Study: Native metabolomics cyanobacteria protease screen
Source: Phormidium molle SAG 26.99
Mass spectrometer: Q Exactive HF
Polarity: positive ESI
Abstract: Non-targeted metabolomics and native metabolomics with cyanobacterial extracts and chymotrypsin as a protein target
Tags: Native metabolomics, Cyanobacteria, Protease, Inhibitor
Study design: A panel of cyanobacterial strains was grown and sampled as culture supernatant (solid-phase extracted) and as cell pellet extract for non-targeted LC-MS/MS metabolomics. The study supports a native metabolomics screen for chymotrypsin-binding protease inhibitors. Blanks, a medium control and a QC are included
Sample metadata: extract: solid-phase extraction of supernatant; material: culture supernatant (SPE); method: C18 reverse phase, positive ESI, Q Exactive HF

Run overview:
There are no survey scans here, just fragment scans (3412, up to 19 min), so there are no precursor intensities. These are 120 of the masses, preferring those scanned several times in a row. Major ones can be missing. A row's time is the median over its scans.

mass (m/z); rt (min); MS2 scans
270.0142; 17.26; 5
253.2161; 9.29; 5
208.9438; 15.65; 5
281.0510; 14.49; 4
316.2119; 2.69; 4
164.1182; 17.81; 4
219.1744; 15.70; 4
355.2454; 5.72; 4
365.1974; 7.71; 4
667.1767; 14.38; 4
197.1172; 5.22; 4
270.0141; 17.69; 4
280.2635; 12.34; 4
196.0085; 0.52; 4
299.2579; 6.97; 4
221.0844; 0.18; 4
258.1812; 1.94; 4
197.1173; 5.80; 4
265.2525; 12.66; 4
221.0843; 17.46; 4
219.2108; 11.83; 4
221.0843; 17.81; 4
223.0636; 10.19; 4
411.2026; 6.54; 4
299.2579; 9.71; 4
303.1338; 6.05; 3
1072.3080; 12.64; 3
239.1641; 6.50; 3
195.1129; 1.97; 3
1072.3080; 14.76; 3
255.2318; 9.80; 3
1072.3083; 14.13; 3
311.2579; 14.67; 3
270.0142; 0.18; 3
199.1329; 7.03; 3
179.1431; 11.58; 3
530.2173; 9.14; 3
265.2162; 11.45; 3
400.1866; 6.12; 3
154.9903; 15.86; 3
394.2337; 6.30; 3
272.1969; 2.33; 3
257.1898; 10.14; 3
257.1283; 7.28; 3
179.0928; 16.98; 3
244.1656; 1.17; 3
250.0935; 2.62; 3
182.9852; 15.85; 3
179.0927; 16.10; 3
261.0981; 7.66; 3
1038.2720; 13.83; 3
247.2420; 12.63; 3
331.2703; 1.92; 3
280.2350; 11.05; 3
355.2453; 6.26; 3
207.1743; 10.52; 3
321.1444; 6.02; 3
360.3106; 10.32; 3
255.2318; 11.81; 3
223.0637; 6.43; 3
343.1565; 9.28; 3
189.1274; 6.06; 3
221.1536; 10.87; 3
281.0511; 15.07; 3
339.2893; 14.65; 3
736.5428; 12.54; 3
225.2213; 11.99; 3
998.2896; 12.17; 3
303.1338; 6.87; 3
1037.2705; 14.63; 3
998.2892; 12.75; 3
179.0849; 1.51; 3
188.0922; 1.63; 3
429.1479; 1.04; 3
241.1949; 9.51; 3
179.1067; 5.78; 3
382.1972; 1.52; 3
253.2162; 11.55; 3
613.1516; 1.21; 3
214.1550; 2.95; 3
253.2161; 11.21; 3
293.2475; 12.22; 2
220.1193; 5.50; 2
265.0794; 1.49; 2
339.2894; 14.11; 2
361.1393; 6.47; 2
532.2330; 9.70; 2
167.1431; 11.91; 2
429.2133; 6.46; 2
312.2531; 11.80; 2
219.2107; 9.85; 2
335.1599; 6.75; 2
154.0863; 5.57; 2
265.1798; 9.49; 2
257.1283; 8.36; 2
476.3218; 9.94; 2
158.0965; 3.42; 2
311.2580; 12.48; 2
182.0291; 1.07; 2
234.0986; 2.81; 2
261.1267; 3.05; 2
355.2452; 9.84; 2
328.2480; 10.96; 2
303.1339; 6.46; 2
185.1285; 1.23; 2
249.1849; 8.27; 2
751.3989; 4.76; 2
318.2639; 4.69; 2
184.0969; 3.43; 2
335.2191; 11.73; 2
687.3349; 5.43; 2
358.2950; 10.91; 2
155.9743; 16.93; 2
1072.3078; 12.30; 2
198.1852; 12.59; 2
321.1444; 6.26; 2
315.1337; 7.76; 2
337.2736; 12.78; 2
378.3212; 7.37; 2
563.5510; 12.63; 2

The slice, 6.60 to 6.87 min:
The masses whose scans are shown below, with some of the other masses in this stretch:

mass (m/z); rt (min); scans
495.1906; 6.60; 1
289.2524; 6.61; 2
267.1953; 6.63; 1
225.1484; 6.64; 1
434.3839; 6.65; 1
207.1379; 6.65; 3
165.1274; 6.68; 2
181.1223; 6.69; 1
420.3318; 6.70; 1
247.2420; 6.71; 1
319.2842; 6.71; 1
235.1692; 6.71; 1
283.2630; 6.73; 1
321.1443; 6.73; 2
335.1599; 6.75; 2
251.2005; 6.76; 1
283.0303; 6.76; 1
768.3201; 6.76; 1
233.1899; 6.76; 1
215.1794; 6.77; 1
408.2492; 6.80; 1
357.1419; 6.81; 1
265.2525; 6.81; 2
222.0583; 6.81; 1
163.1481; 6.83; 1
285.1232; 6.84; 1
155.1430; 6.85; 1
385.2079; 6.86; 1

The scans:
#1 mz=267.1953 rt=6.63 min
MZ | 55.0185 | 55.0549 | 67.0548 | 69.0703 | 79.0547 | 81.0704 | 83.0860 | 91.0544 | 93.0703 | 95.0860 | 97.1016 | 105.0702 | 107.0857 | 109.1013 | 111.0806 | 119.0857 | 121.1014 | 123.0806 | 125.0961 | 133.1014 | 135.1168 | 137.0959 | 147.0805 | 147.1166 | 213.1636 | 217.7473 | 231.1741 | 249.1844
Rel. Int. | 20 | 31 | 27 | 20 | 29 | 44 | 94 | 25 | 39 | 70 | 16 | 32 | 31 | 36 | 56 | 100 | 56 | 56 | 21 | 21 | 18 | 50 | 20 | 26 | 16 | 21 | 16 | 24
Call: Composition C16H27O3+; not identified further.
Peak formulas, by exact mass: 231.1741 = C16H23O+ (loss of 2 H2O); 213.1636 = C16H21+ (loss of 3 H2O); 147.1166 = C11H15+ (loss of C5H12O3); 137.0959 = C9H13O+ (loss of C7H14O2); 135.1168 = C10H15+ (loss of C6H12O3); 133.1014 = C10H13+ (loss of C6H14O3); 125.0961 = C8H13O+ (loss of C8H14O2); 123.0806 = C8H11O+ (loss of C8H16O2); 121.1014 = C9H13+ (loss of C7H14O3); 119.0857 = C9H11+ (loss of C7H16O3); 111.0806 = C7H11O+ (loss of C9H16O2); 109.1013 = C8H13+ (loss of C8H14O3); 107.0857 = C8H11+ (loss of C8H16O3); 105.0702 = C8H9+ (loss of C8H18O3); 97.1016 = C7H13+ (loss of C9H14O3); 95.0860 = C7H11+ (loss of C9H16O3); 93.0703 = C7H9+ (loss of C9H18O3); 91.0544 = C7H7+ (loss of C9H20O3); 83.0860 = C6H11+ (loss of C10H16O3); 81.0704 = C6H9+ (loss of C10H18O3); 79.0547 = C6H7+ (loss of C10H20O3); 69.0703 = C5H9+ (loss of C11H18O3); 67.0548 = C5H7+; 55.0549 = C4H7+; 55.0185 = C3H3O+

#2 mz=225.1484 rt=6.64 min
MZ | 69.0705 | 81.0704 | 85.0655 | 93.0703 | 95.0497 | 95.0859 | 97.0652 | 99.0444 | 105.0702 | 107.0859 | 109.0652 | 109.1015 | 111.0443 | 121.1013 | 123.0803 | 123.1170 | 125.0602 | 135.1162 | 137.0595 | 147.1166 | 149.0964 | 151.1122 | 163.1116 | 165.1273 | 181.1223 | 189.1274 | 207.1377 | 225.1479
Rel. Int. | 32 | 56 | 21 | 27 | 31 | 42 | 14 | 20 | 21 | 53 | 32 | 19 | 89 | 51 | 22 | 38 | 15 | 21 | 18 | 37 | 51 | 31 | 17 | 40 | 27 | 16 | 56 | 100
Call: Composition C13H21O3+; not identified further.
Peak formulas, by exact mass: 225.1479 = C13H21O3+ (precursor); 207.1377 = C13H19O2+ (loss of H2O); 189.1274 = C13H17O+ (loss of 2 H2O); 181.1223 = C11H17O2+ (loss of C2H4O); 165.1273 = C11H17O+ (loss of C2H4O2); 163.1116 = C11H15O+ (loss of C2H6O2); 151.1122 = C10H15O+ (loss of C3H6O2); 149.0964 = C10H13O+ (loss of C3H8O2); 147.1166 = C11H15+ (loss of C2H6O3); 137.0595 = C8H9O2+ (loss of C5H12O); 135.1162 = C10H15+ (loss of C3H6O3); 125.0602 = C7H9O2+ (loss of C6H12O); 123.1170 = C9H15+ (loss of C4H6O3); 123.0803 = C8H11O+ (loss of C5H10O2); 121.1013 = C9H13+ (loss of C4H8O3); 111.0443 = C6H7O2+ (loss of C7H14O); 109.1015 = C8H13+ (loss of C5H8O3); 109.0652 = C7H9O+ (loss of C6H12O2); 107.0859 = C8H11+ (loss of C5H10O3); 105.0702 = C8H9+ (loss of C5H12O3); 99.0444 = C5H7O2+ (loss of C8H14O); 97.0652 = C6H9O+ (loss of C7H12O2); 95.0859 = C7H11+ (loss of C6H10O3); 95.0497 = C6H7O+ (loss of C7H14O2); 93.0703 = C7H9+ (loss of C6H12O3); 85.0655 = C5H9O+ (loss of C8H12O2); 81.0704 = C6H9+ (loss of C7H12O3); 69.0705 = C5H9+ (loss of C8H12O3)

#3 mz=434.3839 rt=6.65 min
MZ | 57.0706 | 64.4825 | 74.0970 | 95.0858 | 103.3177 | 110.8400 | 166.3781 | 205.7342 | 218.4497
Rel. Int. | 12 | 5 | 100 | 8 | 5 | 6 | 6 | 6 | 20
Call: Ion formula probably C24H52NO5+.
Peak formulas, by exact mass: 95.0858 = C7H11+; 74.0970 = C4H12N+; 57.0706 = C4H9+

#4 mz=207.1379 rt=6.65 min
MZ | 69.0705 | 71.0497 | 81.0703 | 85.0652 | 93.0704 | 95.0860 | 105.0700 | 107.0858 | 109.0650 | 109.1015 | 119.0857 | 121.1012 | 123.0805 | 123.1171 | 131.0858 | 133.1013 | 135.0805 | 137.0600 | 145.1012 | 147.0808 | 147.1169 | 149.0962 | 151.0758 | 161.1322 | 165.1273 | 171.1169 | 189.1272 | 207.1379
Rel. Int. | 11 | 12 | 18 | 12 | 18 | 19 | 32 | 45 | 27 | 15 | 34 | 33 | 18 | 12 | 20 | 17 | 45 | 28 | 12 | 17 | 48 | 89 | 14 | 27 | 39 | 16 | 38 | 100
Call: Composition C13H19O2+; not identified further.
Peak formulas, by exact mass: 207.1379 = C13H19O2+ (precursor); 189.1272 = C13H17O+ (loss of H2O); 171.1169 = C13H15+ (loss of 2 H2O); 165.1273 = C11H17O+ (loss of C2H2O); 161.1322 = C12H17+ (loss of CH2O2); 151.0758 = C9H11O2+ (loss of C4H8); 149.0962 = C10H13O+ (loss of C3H6O); 147.1169 = C11H15+ (loss of C2H4O2); 147.0808 = C10H11O+ (loss of C3H8O); 145.1012 = C11H13+ (loss of C2H6O2); 137.0600 = C8H9O2+ (loss of C5H10); 135.0805 = C9H11O+ (loss of C4H8O); 133.1013 = C10H13+ (loss of C3H6O2); 131.0858 = C10H11+ (loss of C3H8O2); 123.1171 = C9H15+ (loss of C4H4O2); 123.0805 = C8H11O+ (loss of C5H8O); 121.1012 = C9H13+ (loss of C4H6O2); 119.0857 = C9H11+ (loss of C4H8O2); 109.1015 = C8H13+ (loss of C5H6O2); 109.0650 = C7H9O+ (loss of C6H10O); 107.0858 = C8H11+ (loss of C5H8O2); 105.0700 = C8H9+ (loss of C5H10O2); 95.0860 = C7H11+ (loss of C6H8O2); 93.0704 = C7H9+ (loss of C6H10O2); 85.0652 = C5H9O+ (loss of C8H10O); 81.0703 = C6H9+ (loss of C7H10O2); 71.0497 = C4H7O+ (loss of C9H12O); 69.0705 = C5H9+ (loss of C8H10O2)

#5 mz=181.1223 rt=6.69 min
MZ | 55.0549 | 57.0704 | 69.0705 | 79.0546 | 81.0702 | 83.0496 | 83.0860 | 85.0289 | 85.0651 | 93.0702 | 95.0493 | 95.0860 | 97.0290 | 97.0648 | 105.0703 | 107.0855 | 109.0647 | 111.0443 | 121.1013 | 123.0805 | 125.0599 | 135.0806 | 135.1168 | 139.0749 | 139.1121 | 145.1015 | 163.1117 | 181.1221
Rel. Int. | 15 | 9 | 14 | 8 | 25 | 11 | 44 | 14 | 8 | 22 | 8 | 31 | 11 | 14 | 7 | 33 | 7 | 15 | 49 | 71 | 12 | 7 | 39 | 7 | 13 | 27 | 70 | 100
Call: Composition C11H17O2+; not identified further.
Peak formulas, by exact mass: 181.1221 = C11H17O2+ (precursor); 163.1117 = C11H15O+ (loss of H2O); 145.1015 = C11H13+ (loss of 2 H2O); 139.1121 = C9H15O+ (loss of C2H2O); 139.0749 = C8H11O2+ (loss of C3H6); 135.1168 = C10H15+ (loss of CH2O2); 135.0806 = C9H11O+ (loss of C2H6O); 125.0599 = C7H9O2+ (loss of C4H8); 123.0805 = C8H11O+ (loss of C3H6O); 121.1013 = C9H13+ (loss of C2H4O2); 111.0443 = C6H7O2+ (loss of C5H10); 109.0647 = C7H9O+ (loss of C4H8O); 107.0855 = C8H11+ (loss of C3H6O2); 105.0703 = C8H9+ (loss of C3H8O2); 97.0648 = C6H9O+ (loss of C5H8O); 97.0290 = C5H5O2+ (loss of C6H12); 95.0860 = C7H11+ (loss of C4H6O2); 95.0493 = C6H7O+ (loss of C5H10O); 93.0702 = C7H9+ (loss of C4H8O2); 85.0651 = C5H9O+ (loss of C6H8O); 85.0289 = C4H5O2+ (loss of C7H12); 83.0860 = C6H11+ (loss of C5H6O2); 83.0496 = C5H7O+ (loss of C6H10O); 81.0702 = C6H9+ (loss of C5H8O2); 79.0546 = C6H7+ (loss of C5H10O2); 69.0705 = C5H9+ (loss of C6H8O2); 57.0704 = C4H9+ (loss of C7H8O2); 55.0549 = C4H7+ (loss of C7H10O2)

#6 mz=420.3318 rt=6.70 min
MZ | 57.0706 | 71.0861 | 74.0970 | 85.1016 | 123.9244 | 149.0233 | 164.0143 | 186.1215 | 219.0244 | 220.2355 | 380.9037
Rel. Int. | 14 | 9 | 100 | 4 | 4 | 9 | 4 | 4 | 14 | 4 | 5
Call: Ion formula probably C22H46NO6+.
Peak formulas, by exact mass: 85.1016 = C6H13+; 74.0970 = C4H12N+; 71.0861 = C5H11+; 57.0706 = C4H9+

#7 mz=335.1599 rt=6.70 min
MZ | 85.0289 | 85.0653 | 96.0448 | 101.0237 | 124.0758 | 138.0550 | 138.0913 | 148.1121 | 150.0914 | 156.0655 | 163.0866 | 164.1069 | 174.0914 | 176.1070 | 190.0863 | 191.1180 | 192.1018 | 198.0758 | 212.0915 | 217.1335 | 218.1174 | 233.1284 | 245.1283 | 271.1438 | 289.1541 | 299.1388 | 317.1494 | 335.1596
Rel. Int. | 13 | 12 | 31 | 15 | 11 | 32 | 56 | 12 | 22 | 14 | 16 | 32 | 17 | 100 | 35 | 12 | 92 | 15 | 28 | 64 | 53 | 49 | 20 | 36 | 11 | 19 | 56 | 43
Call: Composition C17H23N2O5+; not identified further.
Peak formulas, by exact mass: 335.1596 = C17H23N2O5+ (precursor); 299.1388 = C17H19N2O3+ (loss of 2 H2O); 245.1283 = C14H17N2O2+ (loss of C3H6O3); 233.1284 = C13H17N2O2+ (loss of C4H6O3); 218.1174 = C13H16NO2+ (loss of C4H7NO3); 217.1335 = C13H17N2O+ (loss of C4H6O4); 212.0915 = C10H14NO4+ (loss of C7H9NO); 198.0758 = C9H12NO4+ (loss of C8H11NO); 192.1018 = C11H14NO2+ (loss of C6H9NO3); 191.1180 = C11H15N2O+ (loss of C6H8O4); 190.0863 = C11H12NO2+ (loss of C6H11NO3); 176.1070 = C11H14NO+ (loss of C6H9NO4); 174.0914 = C11H12NO+ (loss of C6H11NO4); 164.1069 = C10H14NO+ (loss of C7H9NO4); 163.0866 = C9H11N2O+ (loss of C8H12O4); 156.0655 = C7H10NO3+ (loss of C10H13NO2); 150.0914 = C9H12NO+ (loss of C8H11NO4); 148.1121 = C10H14N+ (loss of C7H9NO5); 138.0913 = C8H12NO+ (loss of C9H11NO4); 138.0550 = C7H8NO2+ (loss of C10H15NO3); 124.0758 = C7H10NO+; 101.0237 = C4H5O3+; 96.0448 = C5H6NO+; 85.0653 = C5H9O+; 85.0289 = C4H5O2+

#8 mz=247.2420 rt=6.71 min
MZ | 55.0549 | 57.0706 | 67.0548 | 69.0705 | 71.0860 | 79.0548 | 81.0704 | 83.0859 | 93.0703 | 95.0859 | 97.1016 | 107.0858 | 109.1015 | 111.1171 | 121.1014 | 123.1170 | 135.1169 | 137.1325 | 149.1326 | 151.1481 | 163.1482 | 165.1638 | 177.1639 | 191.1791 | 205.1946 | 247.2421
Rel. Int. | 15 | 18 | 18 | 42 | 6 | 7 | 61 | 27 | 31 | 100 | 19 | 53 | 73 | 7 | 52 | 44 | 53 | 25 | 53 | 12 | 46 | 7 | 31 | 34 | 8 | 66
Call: Composition C18H31+; not identified further.
Peak formulas, by exact mass: 247.2421 = C18H31+ (precursor); 205.1946 = C15H25+ (loss of C3H6); 191.1791 = C14H23+ (loss of C4H8); 177.1639 = C13H21+ (loss of C5H10); 165.1638 = C12H21+ (loss of C6H10); 163.1482 = C12H19+ (loss of C6H12); 151.1481 = C11H19+ (loss of C7H12); 149.1326 = C11H17+ (loss of C7H14); 137.1325 = C10H17+ (loss of C8H14); 135.1169 = C10H15+ (loss of C8H16); 123.1170 = C9H15+ (loss of C9H16); 121.1014 = C9H13+ (loss of C9H18); 111.1171 = C8H15+ (loss of C10H16); 109.1015 = C8H13+ (loss of C10H18); 107.0858 = C8H11+ (loss of C10H20); 97.1016 = C7H13+ (loss of C11H18); 95.0859 = C7H11+ (loss of C11H20); 93.0703 = C7H9+ (loss of C11H22); 83.0859 = C6H11+ (loss of C12H20); 81.0704 = C6H9+ (loss of C12H22); 79.0548 = C6H7+ (loss of C12H24); 71.0860 = C5H11+ (loss of C13H20); 69.0705 = C5H9+ (loss of C13H22); 67.0548 = C5H7+ (loss of C13H24); 57.0706 = C4H9+ (loss of C14H22); 55.0549 = C4H7+ (loss of C14H24)

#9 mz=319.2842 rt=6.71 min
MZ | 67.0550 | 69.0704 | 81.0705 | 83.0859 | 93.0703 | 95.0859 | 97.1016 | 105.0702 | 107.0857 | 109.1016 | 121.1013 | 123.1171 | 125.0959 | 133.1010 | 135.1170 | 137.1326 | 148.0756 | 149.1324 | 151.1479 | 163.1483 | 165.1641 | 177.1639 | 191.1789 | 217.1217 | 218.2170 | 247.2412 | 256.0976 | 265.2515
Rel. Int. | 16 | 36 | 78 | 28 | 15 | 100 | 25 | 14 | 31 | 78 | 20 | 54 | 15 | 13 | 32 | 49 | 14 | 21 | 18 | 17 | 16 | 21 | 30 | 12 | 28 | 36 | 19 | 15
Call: Ion C18H39O4+, likely [M+H]+ of C18H38O4; structure open.
Peak formulas, by exact mass: 165.1641 = C12H21+; 163.1483 = C12H19+; 151.1479 = C11H19+; 149.1324 = C11H17+; 137.1326 = C10H17+; 135.1170 = C10H15+; 133.1010 = C10H13+; 125.0959 = C8H13O+; 123.1171 = C9H15+; 121.1013 = C9H13+; 109.1016 = C8H13+; 107.0857 = C8H11+; 105.0702 = C8H9+; 97.1016 = C7H13+; 95.0859 = C7H11+; 93.0703 = C7H9+; 83.0859 = C6H11+; 81.0705 = C6H9+; 69.0704 = C5H9+; 67.0550 = C5H7+

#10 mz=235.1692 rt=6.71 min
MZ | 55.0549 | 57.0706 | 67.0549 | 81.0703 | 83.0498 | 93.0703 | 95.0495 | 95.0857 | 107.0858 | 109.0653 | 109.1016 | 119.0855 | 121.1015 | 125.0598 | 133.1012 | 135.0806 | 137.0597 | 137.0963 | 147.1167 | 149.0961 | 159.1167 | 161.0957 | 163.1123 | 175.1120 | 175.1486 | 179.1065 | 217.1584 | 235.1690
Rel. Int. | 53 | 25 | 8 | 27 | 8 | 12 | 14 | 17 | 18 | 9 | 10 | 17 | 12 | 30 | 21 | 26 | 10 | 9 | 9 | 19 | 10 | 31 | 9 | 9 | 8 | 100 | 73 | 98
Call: Ion C15H23O2+, likely [M+H]+ of C15H22O2; structure open.
Peak formulas, by exact mass: 235.1690 = C15H23O2+ (precursor); 217.1584 = C15H21O+ (loss of H2O); 179.1065 = C11H15O2+ (loss of C4H8); 175.1486 = C13H19+ (loss of C2H4O2); 175.1120 = C12H15O+ (loss of C3H8O); 163.1123 = C11H15O+ (loss of C4H8O); 161.0957 = C11H13O+ (loss of C4H10O); 159.1167 = C12H15+ (loss of C3H8O2); 149.0961 = C10H13O+ (loss of C5H10O); 147.1167 = C11H15+ (loss of C4H8O2); 137.0963 = C9H13O+ (loss of C6H10O); 137.0597 = C8H9O2+ (loss of C7H14); 135.0806 = C9H11O+ (loss of C6H12O); 133.1012 = C10H13+ (loss of C5H10O2); 125.0598 = C7H9O2+ (loss of C8H14); 121.1015 = C9H13+ (loss of C6H10O2); 119.0855 = C9H11+ (loss of C6H12O2); 109.1016 = C8H13+ (loss of C7H10O2); 109.0653 = C7H9O+ (loss of C8H14O); 107.0858 = C8H11+ (loss of C7H12O2); 95.0857 = C7H11+ (loss of C8H12O2); 95.0495 = C6H7O+ (loss of C9H16O); 93.0703 = C7H9+ (loss of C8H14O2); 83.0498 = C5H7O+ (loss of C10H16O); 81.0703 = C6H9+ (loss of C9H14O2); 67.0549 = C5H7+ (loss of C10H16O2); 57.0706 = C4H9+ (loss of C11H14O2); 55.0549 = C4H7+ (loss of C11H16O2)

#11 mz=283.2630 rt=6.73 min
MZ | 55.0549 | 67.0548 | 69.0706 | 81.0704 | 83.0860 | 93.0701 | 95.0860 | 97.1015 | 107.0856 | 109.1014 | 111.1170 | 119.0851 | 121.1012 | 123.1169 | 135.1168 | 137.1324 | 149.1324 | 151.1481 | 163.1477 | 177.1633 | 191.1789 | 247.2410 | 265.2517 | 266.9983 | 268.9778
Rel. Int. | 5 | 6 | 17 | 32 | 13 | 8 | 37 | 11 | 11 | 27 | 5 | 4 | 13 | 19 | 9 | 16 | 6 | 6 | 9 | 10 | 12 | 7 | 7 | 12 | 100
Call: Elutes with scan 9, and the two masses fit one molecule, C18H38O4, as [M+H]+ there and [M+H-2H2O]+ here. The ion is then C18H35O2+.
Peak formulas, by exact mass: 151.1481 = C11H19+ (loss of C7H16O2); 149.1324 = C11H17+; 137.1324 = C10H17+ (loss of C8H18O2); 135.1168 = C10H15+; 123.1169 = C9H15+ (loss of C9H20O2); 121.1012 = C9H13+; 119.0851 = C9H11+; 111.1170 = C8H15+ (loss of C10H20O2); 109.1014 = C8H13+ (loss of C10H22O2); 107.0856 = C8H11+; 97.1015 = C7H13+ (loss of C11H22O2); 95.0860 = C7H11+ (loss of C11H24O2); 93.0701 = C7H9+; 83.0860 = C6H11+; 81.0704 = C6H9+; 69.0706 = C5H9+; 67.0548 = C5H7+; 55.0549 = C4H7+

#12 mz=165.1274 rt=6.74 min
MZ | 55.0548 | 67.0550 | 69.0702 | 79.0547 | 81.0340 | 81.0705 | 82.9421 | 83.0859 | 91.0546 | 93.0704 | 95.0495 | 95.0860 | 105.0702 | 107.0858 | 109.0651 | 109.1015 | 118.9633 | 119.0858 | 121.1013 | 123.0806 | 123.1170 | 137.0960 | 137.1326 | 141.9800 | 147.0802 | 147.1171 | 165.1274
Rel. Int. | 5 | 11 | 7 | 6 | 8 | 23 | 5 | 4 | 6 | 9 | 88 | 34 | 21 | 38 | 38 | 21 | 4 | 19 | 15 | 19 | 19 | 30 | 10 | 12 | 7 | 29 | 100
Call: Composition C11H17O+; not identified further.
Peak formulas, by exact mass: 165.1274 = C11H17O+ (precursor); 147.1171 = C11H15+ (loss of H2O); 137.1326 = C10H17+ (loss of CO); 137.0960 = C9H13O+ (loss of C2H4); 123.1170 = C9H15+ (loss of C2H2O); 123.0806 = C8H11O+ (loss of C3H6); 121.1013 = C9H13+ (loss of C2H4O); 119.0858 = C9H11+ (loss of C2H6O); 109.1015 = C8H13+ (loss of C3H4O); 109.0651 = C7H9O+ (loss of C4H8); 107.0858 = C8H11+ (loss of C3H6O); 105.0702 = C8H9+ (loss of C3H8O); 95.0860 = C7H11+ (loss of C4H6O); 95.0495 = C6H7O+ (loss of C5H10); 93.0704 = C7H9+ (loss of C4H8O); 91.0546 = C7H7+ (loss of C4H10O); 83.0859 = C6H11+ (loss of C5H6O); 81.0705 = C6H9+ (loss of C5H8O); 81.0340 = C5H5O+ (loss of C6H12); 79.0547 = C6H7+ (loss of C5H10O); 69.0702 = C5H9+ (loss of C6H8O); 67.0550 = C5H7+ (loss of C6H10O); 55.0548 = C4H7+ (loss of C7H10O)

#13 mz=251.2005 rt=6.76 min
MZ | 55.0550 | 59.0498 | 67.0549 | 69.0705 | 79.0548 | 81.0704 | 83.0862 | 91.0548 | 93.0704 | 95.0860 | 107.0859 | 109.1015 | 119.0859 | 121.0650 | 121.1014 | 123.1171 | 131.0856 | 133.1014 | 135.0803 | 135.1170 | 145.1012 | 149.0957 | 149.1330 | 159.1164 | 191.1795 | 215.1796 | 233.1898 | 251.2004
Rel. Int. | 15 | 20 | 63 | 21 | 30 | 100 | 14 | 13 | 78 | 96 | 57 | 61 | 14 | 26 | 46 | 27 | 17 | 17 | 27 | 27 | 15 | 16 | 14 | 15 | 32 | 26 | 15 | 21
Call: Composition C16H27O2+; not identified further. Likely class: Fatty Acyls.
Peak formulas, by exact mass: 251.2004 = C16H27O2+ (precursor); 233.1898 = C16H25O+ (loss of H2O); 215.1796 = C16H23+ (loss of 2 H2O); 191.1795 = C14H23+ (loss of C2H4O2); 149.1330 = C11H17+ (loss of C5H10O2); 149.0957 = C10H13O+ (loss of C6H14O); 135.1170 = C10H15+ (loss of C6H12O2); 135.0803 = C9H11O+ (loss of C7H16O); 133.1014 = C10H13+ (loss of C6H14O2); 131.0856 = C10H11+; 123.1171 = C9H15+ (loss of C7H12O2); 121.1014 = C9H13+ (loss of C7H14O2); 121.0650 = C8H9O+ (loss of C8H18O); 119.0859 = C9H11+ (loss of C7H16O2); 109.1015 = C8H13+ (loss of C8H14O2); 107.0859 = C8H11+ (loss of C8H16O2); 95.0860 = C7H11+ (loss of C9H16O2); 93.0704 = C7H9+ (loss of C9H18O2); 91.0548 = C7H7+ (loss of C9H20O2); 83.0862 = C6H11+ (loss of C10H16O2); 81.0704 = C6H9+ (loss of C10H18O2); 79.0548 = C6H7+ (loss of C10H20O2); 69.0705 = C5H9+ (loss of C11H18O2); 67.0549 = C5H7+ (loss of C11H20O2); 59.0498 = C3H7O+ (loss of C13H20O); 55.0550 = C4H7+ (loss of C12H20O2)

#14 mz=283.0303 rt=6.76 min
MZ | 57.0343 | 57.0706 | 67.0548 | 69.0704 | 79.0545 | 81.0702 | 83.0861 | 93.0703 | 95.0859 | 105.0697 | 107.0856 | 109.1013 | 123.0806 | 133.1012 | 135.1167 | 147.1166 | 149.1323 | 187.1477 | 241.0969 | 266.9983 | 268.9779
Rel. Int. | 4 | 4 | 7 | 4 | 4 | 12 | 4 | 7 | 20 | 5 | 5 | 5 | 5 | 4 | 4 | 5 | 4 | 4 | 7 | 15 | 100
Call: Likely inorganic or metal-containing ion. A better scan would help confirm this.

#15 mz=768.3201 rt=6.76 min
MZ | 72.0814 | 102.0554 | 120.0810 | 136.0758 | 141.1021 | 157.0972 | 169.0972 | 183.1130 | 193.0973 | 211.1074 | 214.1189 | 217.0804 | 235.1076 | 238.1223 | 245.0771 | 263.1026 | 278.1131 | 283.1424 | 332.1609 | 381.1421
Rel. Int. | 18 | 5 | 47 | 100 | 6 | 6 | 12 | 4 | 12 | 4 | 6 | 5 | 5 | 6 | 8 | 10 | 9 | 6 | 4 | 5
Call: By mass alone: 169.0972 C8H13N2O2+, 157.0972 C7H13N2O2+, 136.0758 C8H10NO+, 120.0810 C8H10N+, 72.0814 C4H10N+. No confident formula. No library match.

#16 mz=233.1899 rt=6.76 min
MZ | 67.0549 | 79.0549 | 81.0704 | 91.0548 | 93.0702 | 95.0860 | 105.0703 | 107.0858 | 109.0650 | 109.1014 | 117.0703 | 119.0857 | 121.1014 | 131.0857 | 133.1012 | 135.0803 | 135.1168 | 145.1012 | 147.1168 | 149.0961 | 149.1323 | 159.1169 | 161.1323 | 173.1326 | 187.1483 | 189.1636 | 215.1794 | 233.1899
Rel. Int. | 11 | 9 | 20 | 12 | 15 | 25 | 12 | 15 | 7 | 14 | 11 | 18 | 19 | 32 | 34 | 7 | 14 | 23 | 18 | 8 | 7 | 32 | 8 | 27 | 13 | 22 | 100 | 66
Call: Composition C16H25O+; not identified further.
Peak formulas, by exact mass: 233.1899 = C16H25O+ (precursor); 215.1794 = C16H23+ (loss of H2O); 189.1636 = C14H21+ (loss of C2H4O); 187.1483 = C14H19+ (loss of C2H6O); 173.1326 = C13H17+ (loss of C3H8O); 161.1323 = C12H17+ (loss of C4H8O); 159.1169 = C12H15+ (loss of C4H10O); 149.1323 = C11H17+ (loss of C5H8O); 149.0961 = C10H13O+ (loss of C6H12); 147.1168 = C11H15+ (loss of C5H10O); 145.1012 = C11H13+ (loss of C5H12O); 135.1168 = C10H15+ (loss of C6H10O); 135.0803 = C9H11O+ (loss of C7H14); 133.1012 = C10H13+ (loss of C6H12O); 131.0857 = C10H11+ (loss of C6H14O); 121.1014 = C9H13+ (loss of C7H12O); 119.0857 = C9H11+ (loss of C7H14O); 117.0703 = C9H9+ (loss of C7H16O); 109.1014 = C8H13+ (loss of C8H12O); 109.0650 = C7H9O+ (loss of C9H16); 107.0858 = C8H11+ (loss of C8H14O); 105.0703 = C8H9+ (loss of C8H16O); 95.0860 = C7H11+ (loss of C9H14O); 93.0702 = C7H9+ (loss of C9H16O); 91.0548 = C7H7+ (loss of C9H18O); 81.0704 = C6H9+ (loss of C10H16O); 79.0549 = C6H7+ (loss of C10H18O); 67.0549 = C5H7+ (loss of C11H18O)

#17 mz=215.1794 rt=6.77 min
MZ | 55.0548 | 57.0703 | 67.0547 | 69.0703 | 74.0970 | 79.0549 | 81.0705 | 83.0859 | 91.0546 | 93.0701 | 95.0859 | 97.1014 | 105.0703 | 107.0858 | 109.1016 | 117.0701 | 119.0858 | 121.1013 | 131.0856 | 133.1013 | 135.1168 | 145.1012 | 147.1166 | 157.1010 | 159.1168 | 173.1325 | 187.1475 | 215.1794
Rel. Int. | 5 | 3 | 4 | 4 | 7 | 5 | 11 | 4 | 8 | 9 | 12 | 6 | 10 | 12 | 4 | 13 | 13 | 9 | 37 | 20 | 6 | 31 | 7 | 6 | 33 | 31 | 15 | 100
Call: Composition C16H23+; not identified further.
Peak formulas, by exact mass: 215.1794 = C16H23+ (precursor); 173.1325 = C13H17+ (loss of C3H6); 159.1168 = C12H15+ (loss of C4H8); 157.1010 = C12H13+ (loss of C4H10); 147.1166 = C11H15+ (loss of C5H8); 145.1012 = C11H13+ (loss of C5H10); 135.1168 = C10H15+ (loss of C6H8); 133.1013 = C10H13+ (loss of C6H10); 131.0856 = C10H11+ (loss of C6H12); 121.1013 = C9H13+ (loss of C7H10); 119.0858 = C9H11+ (loss of C7H12); 117.0701 = C9H9+ (loss of C7H14); 109.1016 = C8H13+ (loss of C8H10); 107.0858 = C8H11+ (loss of C8H12); 105.0703 = C8H9+ (loss of C8H14); 97.1014 = C7H13+ (loss of C9H10); 95.0859 = C7H11+ (loss of C9H12); 93.0701 = C7H9+ (loss of C9H14); 91.0546 = C7H7+ (loss of C9H16); 83.0859 = C6H11+ (loss of C10H12); 81.0705 = C6H9+ (loss of C10H14); 79.0549 = C6H7+ (loss of C10H16); 69.0703 = C5H9+ (loss of C11H14); 67.0547 = C5H7+ (loss of C11H16); 57.0703 = C4H9+ (loss of C12H14); 55.0548 = C4H7+ (loss of C12H16)

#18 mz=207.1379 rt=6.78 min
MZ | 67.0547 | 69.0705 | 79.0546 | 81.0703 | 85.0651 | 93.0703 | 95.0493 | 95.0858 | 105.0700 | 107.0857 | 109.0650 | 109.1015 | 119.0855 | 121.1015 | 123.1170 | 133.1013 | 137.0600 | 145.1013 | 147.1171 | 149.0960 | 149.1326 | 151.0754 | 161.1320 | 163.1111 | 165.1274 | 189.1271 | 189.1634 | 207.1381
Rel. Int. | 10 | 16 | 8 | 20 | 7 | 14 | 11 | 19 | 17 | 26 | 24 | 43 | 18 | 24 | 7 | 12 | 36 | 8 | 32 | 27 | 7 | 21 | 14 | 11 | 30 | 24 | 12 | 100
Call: Composition C13H19O2+; not identified further.
Peak formulas, by exact mass: 207.1381 = C13H19O2+ (precursor); 189.1271 = C13H17O+ (loss of H2O); 165.1274 = C11H17O+ (loss of C2H2O); 161.1320 = C12H17+ (loss of CH2O2); 151.0754 = C9H11O2+ (loss of C4H8); 149.1326 = C11H17+ (loss of C2H2O2); 149.0960 = C10H13O+ (loss of C3H6O); 147.1171 = C11H15+ (loss of C2H4O2); 145.1013 = C11H13+ (loss of C2H6O2); 137.0600 = C8H9O2+ (loss of C5H10); 133.1013 = C10H13+ (loss of C3H6O2); 123.1170 = C9H15+ (loss of C4H4O2); 121.1015 = C9H13+ (loss of C4H6O2); 119.0855 = C9H11+ (loss of C4H8O2); 109.1015 = C8H13+ (loss of C5H6O2); 109.0650 = C7H9O+ (loss of C6H10O); 107.0857 = C8H11+ (loss of C5H8O2); 105.0700 = C8H9+ (loss of C5H10O2); 95.0858 = C7H11+ (loss of C6H8O2); 95.0493 = C6H7O+ (loss of C7H12O); 93.0703 = C7H9+ (loss of C6H10O2); 85.0651 = C5H9O+ (loss of C8H10O); 81.0703 = C6H9+ (loss of C7H10O2); 79.0546 = C6H7+ (loss of C7H12O2); 69.0705 = C5H9+ (loss of C8H10O2); 67.0547 = C5H7+ (loss of C8H12O2)

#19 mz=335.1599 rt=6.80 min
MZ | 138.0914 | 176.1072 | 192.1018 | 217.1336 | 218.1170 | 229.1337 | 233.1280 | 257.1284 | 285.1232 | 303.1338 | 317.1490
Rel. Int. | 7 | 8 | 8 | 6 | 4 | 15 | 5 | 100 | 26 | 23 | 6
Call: Ion C17H23N2O5+, likely [M+H]+ of C17H22N2O5; structure open.
Peak formulas, by exact mass: 303.1338 = C16H19N2O4+ (loss of CH4O); 285.1232 = C16H17N2O3+; 257.1284 = C15H17N2O2+ (loss of C2H6O3); 229.1337 = C14H17N2O+ (loss of C3H6O4); 217.1336 = C13H17N2O+ (loss of C4H6O4); 192.1018 = C11H14NO2+ (loss of C6H9NO3); 176.1072 = C11H14NO+ (loss of C6H9NO4); 138.0914 = C8H12NO+ (loss of C9H11NO4)

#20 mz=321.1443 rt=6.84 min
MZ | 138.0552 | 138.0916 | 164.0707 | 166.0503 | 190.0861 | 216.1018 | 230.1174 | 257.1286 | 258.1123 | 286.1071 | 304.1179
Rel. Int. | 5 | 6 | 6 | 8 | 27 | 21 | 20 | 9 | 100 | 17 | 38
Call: Composition C16H21N2O5+; not identified further.
Peak formulas, by exact mass: 304.1179 = C16H18NO5+ (loss of NH3); 258.1123 = C15H16NO3+ (loss of CH5NO2); 257.1286 = C15H17N2O2+ (loss of CH2O2 + H2O); 230.1174 = C14H16NO2+ (loss of C2H5NO3); 216.1018 = C13H14NO2+ (loss of C3H7NO3); 190.0861 = C11H12NO2+ (loss of C5H9NO3); 166.0503 = C8H8NO3+ (loss of C8H13NO2); 164.0707 = C9H10NO2+ (loss of C7H11NO3); 138.0916 = C8H12NO+ (loss of C8H9NO4); 138.0552 = C7H8NO2+ (loss of C9H13NO3)

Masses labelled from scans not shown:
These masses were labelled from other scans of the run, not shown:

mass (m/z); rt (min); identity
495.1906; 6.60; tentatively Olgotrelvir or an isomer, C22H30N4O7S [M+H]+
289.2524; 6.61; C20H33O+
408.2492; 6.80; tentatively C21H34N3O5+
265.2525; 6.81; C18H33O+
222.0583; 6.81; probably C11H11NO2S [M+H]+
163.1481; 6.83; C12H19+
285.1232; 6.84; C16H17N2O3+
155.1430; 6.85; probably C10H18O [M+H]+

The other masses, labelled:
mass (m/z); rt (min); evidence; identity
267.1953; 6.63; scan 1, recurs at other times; C16H27O3+ (perhaps background, or a peak's tail)
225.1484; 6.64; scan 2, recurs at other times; C13H21O3+ (perhaps background, or a peak's tail)
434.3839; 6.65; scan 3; tentatively C24H52NO5+
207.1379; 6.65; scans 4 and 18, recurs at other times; C13H19O2+ (perhaps background, or a peak's tail)
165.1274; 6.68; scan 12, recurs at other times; C11H17O+ (perhaps background, or a peak's tail)
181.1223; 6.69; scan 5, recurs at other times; C11H17O2+ (perhaps background, or a peak's tail)
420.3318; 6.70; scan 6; tentatively C22H46NO6+
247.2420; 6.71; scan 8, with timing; probably [M+H-2H2O]+ of the molecule that gives 283.2630 (C18H34O2)
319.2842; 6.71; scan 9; probably C18H38O4 [M+H]+
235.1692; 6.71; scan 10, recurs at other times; probably C15H22O2 [M+H]+ (perhaps background, or a peak's tail)
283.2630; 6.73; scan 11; probably C18H34O2 [M+H]+
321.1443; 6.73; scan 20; C16H21N2O5+
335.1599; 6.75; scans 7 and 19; probably C17H22N2O5 [M+H]+
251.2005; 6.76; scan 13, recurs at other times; C16H27O2+ (perhaps background, or a peak's tail)
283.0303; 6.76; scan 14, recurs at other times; probably an inorganic or metal-containing ion (perhaps background, or a peak's tail)
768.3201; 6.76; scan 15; unlabelled
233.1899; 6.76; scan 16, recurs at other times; C16H25O+ (perhaps background, or a peak's tail)
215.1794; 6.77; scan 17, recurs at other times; C16H23+ (perhaps background, or a peak's tail)
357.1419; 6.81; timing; probably [M+Na]+ of the molecule that gives 335.1599 (C17H22N2O5)
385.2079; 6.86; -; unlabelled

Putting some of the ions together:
- At 6.73 min, 2 masses probably come from one molecule, C18H34O2: 283.2630 [M+H]+ and 247.2420 [M+H-2H2O]+.
- At 6.75 min, 2 masses probably come from one molecule, C17H22N2O5: 335.1599 [M+H]+ and 357.1419 [M+Na]+.